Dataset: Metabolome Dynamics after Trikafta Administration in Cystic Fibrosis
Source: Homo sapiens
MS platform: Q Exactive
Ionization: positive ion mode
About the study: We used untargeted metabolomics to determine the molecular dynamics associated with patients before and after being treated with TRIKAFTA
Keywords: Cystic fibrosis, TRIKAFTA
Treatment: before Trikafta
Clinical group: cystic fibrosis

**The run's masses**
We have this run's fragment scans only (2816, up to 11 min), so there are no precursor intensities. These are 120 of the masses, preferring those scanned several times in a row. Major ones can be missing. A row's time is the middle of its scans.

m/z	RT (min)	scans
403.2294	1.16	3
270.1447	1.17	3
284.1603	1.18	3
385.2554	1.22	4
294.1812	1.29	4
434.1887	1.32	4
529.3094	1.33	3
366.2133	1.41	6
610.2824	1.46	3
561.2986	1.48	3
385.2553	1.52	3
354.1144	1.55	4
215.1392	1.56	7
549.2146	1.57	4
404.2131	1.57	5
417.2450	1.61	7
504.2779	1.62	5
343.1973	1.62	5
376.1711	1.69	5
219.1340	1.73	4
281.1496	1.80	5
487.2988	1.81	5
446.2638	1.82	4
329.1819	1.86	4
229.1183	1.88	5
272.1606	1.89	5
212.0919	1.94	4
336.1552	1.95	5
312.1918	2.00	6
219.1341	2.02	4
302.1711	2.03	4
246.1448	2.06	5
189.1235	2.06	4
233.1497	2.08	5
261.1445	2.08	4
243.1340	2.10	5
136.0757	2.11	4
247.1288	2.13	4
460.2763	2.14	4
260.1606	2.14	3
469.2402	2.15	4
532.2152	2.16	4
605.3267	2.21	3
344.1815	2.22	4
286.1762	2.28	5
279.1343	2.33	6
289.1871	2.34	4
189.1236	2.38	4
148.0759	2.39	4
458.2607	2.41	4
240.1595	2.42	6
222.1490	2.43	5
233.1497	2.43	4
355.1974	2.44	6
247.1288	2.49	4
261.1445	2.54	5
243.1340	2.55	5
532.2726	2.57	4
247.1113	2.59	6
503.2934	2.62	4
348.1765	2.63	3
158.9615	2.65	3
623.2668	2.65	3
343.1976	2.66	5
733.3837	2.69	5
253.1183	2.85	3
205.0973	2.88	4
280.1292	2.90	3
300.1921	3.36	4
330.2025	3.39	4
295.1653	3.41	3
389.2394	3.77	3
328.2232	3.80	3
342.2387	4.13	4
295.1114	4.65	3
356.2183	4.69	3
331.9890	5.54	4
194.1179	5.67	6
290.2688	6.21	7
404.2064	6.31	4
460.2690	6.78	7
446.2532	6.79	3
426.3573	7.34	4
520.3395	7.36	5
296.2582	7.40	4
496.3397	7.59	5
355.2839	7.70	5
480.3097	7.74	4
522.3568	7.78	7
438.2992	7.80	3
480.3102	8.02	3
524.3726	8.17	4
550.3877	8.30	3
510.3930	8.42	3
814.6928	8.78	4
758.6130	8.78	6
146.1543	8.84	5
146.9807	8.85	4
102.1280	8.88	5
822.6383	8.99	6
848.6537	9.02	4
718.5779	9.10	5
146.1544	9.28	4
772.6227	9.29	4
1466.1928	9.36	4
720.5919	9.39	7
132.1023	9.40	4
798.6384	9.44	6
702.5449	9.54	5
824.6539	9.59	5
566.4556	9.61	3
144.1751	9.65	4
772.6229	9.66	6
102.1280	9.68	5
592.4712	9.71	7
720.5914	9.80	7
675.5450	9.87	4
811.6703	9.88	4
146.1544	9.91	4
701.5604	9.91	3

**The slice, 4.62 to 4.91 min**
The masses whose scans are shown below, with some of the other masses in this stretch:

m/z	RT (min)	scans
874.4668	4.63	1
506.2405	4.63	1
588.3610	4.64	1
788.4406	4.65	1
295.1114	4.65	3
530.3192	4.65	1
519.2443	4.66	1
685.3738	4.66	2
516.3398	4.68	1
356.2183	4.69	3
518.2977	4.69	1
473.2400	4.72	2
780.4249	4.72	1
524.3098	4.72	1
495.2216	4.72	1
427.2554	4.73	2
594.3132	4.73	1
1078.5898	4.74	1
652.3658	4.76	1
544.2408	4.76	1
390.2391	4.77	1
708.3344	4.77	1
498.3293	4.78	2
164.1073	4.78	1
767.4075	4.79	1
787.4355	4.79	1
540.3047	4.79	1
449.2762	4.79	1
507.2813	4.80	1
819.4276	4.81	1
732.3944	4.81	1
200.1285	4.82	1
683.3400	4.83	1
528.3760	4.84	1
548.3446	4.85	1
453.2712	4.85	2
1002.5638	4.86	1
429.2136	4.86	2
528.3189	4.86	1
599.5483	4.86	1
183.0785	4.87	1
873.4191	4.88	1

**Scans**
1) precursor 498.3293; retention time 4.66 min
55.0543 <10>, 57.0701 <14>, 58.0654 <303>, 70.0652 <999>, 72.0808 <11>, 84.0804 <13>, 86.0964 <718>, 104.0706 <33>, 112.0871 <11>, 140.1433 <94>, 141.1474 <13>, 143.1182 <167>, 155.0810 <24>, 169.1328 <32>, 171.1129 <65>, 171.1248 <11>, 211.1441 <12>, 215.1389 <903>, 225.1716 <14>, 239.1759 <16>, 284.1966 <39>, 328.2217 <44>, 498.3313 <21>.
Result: Ion C24H44N5O6+, likely [M+H]+ of C24H43N5O6; structure open.

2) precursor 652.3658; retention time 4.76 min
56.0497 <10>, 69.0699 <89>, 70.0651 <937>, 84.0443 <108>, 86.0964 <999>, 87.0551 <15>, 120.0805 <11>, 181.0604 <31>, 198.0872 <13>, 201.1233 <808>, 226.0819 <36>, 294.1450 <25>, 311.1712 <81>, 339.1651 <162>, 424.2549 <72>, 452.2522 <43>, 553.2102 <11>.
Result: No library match. Formula: undetermined. Low-mass fragments fit 86.0964 C5H12N+, 84.0443 C4H6NO+, 70.0651 C4H8N+, 69.0699 C5H9+. Commonly read as 86.0964 (leucine or isoleucine immonium), 70.0651 (proline immonium), though other structures fit.

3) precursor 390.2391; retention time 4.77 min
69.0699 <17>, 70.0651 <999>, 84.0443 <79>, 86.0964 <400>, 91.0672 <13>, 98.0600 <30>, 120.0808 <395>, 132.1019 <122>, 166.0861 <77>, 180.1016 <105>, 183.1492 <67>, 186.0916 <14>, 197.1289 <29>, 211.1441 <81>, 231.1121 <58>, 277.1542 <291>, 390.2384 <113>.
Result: Ion C21H32N3O4+, likely [M+H]+ of C21H31N3O4; structure open.
Candidates for C21H31N3O4 [M+H]+, with the chance of each: COC(=O)C(Cc1ccccc1)NC(=O)C1CCCN1C(=O)C(N)CC(C)C (in silico) 0.20; not listed 0.80

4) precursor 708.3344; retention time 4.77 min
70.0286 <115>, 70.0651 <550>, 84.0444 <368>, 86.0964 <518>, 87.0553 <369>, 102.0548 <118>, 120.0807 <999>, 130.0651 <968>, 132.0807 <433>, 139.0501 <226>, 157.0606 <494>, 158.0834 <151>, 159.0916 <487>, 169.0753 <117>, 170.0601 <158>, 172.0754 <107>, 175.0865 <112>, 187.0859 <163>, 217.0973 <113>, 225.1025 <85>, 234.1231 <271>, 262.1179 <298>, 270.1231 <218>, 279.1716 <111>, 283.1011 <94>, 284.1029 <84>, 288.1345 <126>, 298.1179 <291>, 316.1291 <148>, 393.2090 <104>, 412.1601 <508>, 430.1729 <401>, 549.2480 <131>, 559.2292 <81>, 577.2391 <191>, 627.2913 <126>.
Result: Tentative composition C35H46N7O9+.

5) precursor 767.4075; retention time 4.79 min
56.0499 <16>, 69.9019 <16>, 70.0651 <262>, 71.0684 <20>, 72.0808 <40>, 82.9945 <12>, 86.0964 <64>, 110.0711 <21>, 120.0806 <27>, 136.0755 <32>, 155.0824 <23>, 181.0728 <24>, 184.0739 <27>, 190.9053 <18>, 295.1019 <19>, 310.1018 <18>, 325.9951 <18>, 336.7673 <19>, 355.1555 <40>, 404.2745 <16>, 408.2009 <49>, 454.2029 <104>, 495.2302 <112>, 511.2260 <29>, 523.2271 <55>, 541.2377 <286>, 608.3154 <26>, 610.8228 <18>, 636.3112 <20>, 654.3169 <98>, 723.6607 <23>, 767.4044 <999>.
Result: Ion C36H56N8NaO9+, likely [M+Na]+ of C36H56N8O9; structure open. Class: Polypeptides. Another ion of the same compound would help confirm this.

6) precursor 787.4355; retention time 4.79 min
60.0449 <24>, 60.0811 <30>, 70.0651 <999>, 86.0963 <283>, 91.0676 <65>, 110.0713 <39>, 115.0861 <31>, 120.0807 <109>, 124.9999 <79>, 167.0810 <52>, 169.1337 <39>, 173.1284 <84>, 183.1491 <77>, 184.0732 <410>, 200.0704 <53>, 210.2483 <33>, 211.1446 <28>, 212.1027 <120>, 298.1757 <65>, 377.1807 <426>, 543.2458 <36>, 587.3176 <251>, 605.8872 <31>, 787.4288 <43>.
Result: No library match. Formula: undetermined. Low-mass fragments fit 120.0807 C8H10N+, 86.0963 C5H12N+, 70.0651 C4H8N+. Commonly read as 70.0651 (proline immonium), though other structures fit.

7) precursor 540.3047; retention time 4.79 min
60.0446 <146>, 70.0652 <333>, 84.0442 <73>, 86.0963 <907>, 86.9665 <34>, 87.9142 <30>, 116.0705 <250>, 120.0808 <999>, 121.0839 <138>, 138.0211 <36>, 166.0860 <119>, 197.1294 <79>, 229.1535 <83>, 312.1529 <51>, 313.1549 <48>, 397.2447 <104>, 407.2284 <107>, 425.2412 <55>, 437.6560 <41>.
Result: Ion C25H42N5O8+, likely [M+H]+ of C25H41N5O8; structure open. Class: Polypeptides.

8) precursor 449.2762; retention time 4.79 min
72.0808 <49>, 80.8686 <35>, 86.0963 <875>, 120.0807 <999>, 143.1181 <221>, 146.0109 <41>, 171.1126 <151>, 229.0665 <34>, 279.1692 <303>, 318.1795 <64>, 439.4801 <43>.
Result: Ion C23H37N4O5+, likely [M+H]+ of C23H36N4O5; structure open. Class: Polypeptides.

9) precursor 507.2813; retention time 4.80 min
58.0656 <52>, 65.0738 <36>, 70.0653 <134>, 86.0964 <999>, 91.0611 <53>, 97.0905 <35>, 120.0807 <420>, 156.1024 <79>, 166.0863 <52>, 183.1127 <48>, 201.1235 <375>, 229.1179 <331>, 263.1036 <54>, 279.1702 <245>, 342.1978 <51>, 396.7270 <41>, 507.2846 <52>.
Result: Ion C25H39N4O7+, likely [M+H]+ of C25H38N4O7; structure open. Class: Polypeptides.

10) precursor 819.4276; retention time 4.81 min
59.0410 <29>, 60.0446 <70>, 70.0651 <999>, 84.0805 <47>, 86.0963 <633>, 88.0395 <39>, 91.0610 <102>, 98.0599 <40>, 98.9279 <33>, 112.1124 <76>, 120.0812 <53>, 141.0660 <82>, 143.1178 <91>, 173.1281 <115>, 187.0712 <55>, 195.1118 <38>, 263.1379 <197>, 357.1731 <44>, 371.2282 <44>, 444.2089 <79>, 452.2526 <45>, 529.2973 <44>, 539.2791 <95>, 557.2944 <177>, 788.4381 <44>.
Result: Ion C38H59N8O12+, likely [M+H]+ of C38H58N8O12; structure open.

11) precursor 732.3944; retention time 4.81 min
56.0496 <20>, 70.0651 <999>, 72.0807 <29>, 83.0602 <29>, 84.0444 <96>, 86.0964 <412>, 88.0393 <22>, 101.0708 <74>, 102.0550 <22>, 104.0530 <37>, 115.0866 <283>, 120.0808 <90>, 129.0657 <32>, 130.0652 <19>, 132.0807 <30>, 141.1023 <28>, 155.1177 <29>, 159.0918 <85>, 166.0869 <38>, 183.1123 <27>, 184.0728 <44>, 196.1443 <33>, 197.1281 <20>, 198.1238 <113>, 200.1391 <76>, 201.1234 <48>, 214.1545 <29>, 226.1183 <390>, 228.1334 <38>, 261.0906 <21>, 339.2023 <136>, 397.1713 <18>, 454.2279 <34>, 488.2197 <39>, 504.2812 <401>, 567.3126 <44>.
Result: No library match. Formula: undetermined. Low-mass fragments fit 120.0808 C8H10N+, 115.0866 C5H11N2O+, 86.0964 C5H12N+, 84.0444 C4H6NO+, 70.0651 C4H8N+. Commonly read as 70.0651 (proline immonium), though other structures fit.

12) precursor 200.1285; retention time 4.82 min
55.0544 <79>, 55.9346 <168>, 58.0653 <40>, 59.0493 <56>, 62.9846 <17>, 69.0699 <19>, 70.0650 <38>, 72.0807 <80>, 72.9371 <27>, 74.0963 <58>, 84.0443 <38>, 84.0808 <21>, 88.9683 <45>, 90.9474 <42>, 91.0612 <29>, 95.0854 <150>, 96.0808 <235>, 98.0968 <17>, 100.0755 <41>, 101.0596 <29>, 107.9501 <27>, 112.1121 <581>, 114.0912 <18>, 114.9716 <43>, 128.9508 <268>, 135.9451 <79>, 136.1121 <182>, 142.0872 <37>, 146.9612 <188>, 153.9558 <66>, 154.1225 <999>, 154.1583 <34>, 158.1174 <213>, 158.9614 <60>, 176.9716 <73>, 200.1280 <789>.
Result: Ion C10H18NO3+, likely [M+H]+ of C10H17NO3; structure open. Class: Carboxylic acids and derivatives.
Candidates for C10H17NO3 [M+H]+, with the chance of each: 3-methyl-2-[[(Z)-4-oxopent-2-en-2-yl]amino]butanoic acid, CC(=O)C=C(C)NC(C(=O)O)C(C)C 0.45; not listed 0.55

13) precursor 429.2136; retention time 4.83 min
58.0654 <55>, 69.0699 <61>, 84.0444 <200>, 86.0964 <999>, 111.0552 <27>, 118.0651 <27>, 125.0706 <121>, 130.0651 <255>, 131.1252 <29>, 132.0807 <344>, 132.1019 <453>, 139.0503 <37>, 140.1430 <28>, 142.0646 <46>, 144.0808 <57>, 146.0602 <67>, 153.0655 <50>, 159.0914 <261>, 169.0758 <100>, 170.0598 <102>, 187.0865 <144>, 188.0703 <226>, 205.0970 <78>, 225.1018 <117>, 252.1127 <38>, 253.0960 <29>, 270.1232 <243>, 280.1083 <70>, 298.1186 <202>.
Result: Level 3: related to the [M+H]+ ion of Neogen, CCC(C)C(N)C(=O)NC(CCC(=O)O)C(=O)NC(Cc1c[nH]c2ccccc12)C(=O)O, with -H2O (-18.0106 Da). Ion formula C22H29N4O5+. The formula is firmer than the structure.

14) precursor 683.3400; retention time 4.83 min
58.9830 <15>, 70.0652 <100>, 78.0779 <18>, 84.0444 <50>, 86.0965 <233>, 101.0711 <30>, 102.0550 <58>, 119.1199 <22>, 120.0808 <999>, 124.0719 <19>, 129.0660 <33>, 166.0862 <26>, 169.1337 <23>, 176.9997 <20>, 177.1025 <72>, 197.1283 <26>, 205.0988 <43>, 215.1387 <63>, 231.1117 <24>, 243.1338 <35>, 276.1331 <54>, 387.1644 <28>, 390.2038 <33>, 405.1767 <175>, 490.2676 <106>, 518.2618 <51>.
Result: Tentative composition C34H47N6O9+.

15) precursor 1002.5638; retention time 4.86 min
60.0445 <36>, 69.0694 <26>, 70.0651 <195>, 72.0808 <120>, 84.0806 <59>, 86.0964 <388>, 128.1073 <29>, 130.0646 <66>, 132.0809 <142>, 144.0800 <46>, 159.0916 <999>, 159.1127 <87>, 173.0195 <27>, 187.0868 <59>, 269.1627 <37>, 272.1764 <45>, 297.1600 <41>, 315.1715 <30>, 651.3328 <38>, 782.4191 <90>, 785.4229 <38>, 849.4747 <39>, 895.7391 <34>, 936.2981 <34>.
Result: [M+H]+ of C47H75N11O13; a weak lead is CCC(C)C(NC(=O)C(Cc1c[nH]c2ccccc12)NC(=O)C(C)NC(=O)C(CC(C)C)NC(=O)C(CC(C)C)NC(=O)C(N)CO)C(=O)NC(C(=O)NC(CCC(N)=O)C(=O)NC(C)C(=O)O)C(C)O or something close to it.

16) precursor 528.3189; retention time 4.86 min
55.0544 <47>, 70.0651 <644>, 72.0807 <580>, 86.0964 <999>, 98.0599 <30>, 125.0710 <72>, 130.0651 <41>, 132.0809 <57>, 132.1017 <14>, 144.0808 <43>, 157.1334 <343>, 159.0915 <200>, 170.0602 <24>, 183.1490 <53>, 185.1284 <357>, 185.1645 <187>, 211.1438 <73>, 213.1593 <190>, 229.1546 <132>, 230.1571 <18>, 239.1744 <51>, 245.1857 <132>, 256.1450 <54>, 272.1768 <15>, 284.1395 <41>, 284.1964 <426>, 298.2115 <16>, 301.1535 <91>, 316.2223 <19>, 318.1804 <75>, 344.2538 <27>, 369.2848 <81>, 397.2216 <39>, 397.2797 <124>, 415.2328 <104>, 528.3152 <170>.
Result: Tentative composition C28H42N5O5+.

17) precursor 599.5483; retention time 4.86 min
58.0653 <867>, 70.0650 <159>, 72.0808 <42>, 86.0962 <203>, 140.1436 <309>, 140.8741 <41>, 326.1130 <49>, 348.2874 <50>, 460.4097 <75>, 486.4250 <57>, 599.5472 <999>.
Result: Tentative composition C35H67N8+. A better scan would help confirm this.
Candidates for C35H66N8 [M+H]+, with the chance of each: CC(C)(C)CC(C)(C)Nc1nc2nc(n1)N(C1CC(C)(C)NC(C)(C)C1)CCCCCCN2C1CC(C)(C)NC(C)(C)C1 0.10; Cc1nc(NC2CCCCC2)nc(N(CCCCCCN(C)C2CC(C)(C)NC(C)(C)C2)C2CC(C)(C)NC(C)(C)C2)n1 0.06; not listed 0.84

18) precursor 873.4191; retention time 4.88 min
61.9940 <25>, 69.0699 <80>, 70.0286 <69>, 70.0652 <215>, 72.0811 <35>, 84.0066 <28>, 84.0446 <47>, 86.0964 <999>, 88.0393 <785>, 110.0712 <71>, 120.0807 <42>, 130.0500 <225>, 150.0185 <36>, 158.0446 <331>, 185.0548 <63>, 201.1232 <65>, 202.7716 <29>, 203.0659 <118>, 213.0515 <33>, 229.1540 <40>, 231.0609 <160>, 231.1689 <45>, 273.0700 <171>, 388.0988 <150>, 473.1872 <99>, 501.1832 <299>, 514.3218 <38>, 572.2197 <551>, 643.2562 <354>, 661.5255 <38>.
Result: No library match. Formula: undetermined. Low-mass fragments fit 130.0500 C5H8NO3+, 88.0393 C3H6NO2+, 86.0964 C5H12N+, 70.0652 C4H8N+, 69.0699 C5H9+. Commonly read as 86.0964 (leucine or isoleucine immonium), 70.0652 (proline immonium), though other structures fit.

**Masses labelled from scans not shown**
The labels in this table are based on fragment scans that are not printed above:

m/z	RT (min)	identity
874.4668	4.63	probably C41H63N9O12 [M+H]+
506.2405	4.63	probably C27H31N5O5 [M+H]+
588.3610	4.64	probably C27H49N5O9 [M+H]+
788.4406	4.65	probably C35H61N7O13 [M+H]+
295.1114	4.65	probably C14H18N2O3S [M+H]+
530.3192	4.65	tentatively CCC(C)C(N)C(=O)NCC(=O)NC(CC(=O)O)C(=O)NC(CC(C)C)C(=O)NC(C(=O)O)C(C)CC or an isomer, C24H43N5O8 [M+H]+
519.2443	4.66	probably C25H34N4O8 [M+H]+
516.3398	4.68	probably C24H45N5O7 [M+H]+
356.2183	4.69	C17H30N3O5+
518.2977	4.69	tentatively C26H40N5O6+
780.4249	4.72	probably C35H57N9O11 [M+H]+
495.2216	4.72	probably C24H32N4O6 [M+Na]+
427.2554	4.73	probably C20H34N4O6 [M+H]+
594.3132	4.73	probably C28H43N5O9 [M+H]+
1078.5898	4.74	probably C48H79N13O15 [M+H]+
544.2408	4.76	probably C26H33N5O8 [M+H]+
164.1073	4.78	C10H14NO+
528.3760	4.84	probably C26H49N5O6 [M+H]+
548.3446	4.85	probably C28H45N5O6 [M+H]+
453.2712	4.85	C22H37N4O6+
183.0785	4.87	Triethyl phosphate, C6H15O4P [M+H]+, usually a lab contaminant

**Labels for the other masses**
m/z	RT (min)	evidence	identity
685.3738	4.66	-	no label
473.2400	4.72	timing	probably [M+H]+ of the molecule that gives 495.2216 (C24H32N4O6)
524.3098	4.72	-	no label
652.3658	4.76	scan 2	no label
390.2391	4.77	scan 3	probably C21H31N3O4 [M+H]+
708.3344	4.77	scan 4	tentatively C35H46N7O9+
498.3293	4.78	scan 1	probably C24H43N5O6 [M+H]+
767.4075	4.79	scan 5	probably C36H56N8O9 [M+Na]+
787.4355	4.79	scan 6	no label
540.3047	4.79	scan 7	probably C25H41N5O8 [M+H]+
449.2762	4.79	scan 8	probably C23H36N4O5 [M+H]+
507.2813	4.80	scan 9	probably C25H38N4O7 [M+H]+
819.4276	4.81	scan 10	probably C38H58N8O12 [M+H]+
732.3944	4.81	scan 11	no label
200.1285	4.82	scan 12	probably C10H17NO3 [M+H]+
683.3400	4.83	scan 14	tentatively C34H47N6O9+
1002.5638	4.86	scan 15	tentatively CCC(C)C(NC(=O)C(Cc1c[nH]c2ccccc12)NC(=O)C(C)NC(=O)C(CC(C)C)NC(=O)C(CC(C)C)NC(=O)C(N)CO)C(=O)NC(C(=O)NC(CCC(N)=O)C(=O)NC(C)C(=O)O)C(C)O or an isomer, C47H75N11O13 [M+H]+
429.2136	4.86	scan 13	C22H29N4O5+
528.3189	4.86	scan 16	tentatively C28H42N5O5+
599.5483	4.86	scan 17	tentatively C35H67N8+
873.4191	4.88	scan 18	no label

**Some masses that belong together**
- At 4.72 min, 2 masses probably come from one molecule, C24H32N4O6: 495.2216 [M+Na]+ and 473.2400 [M+H]+.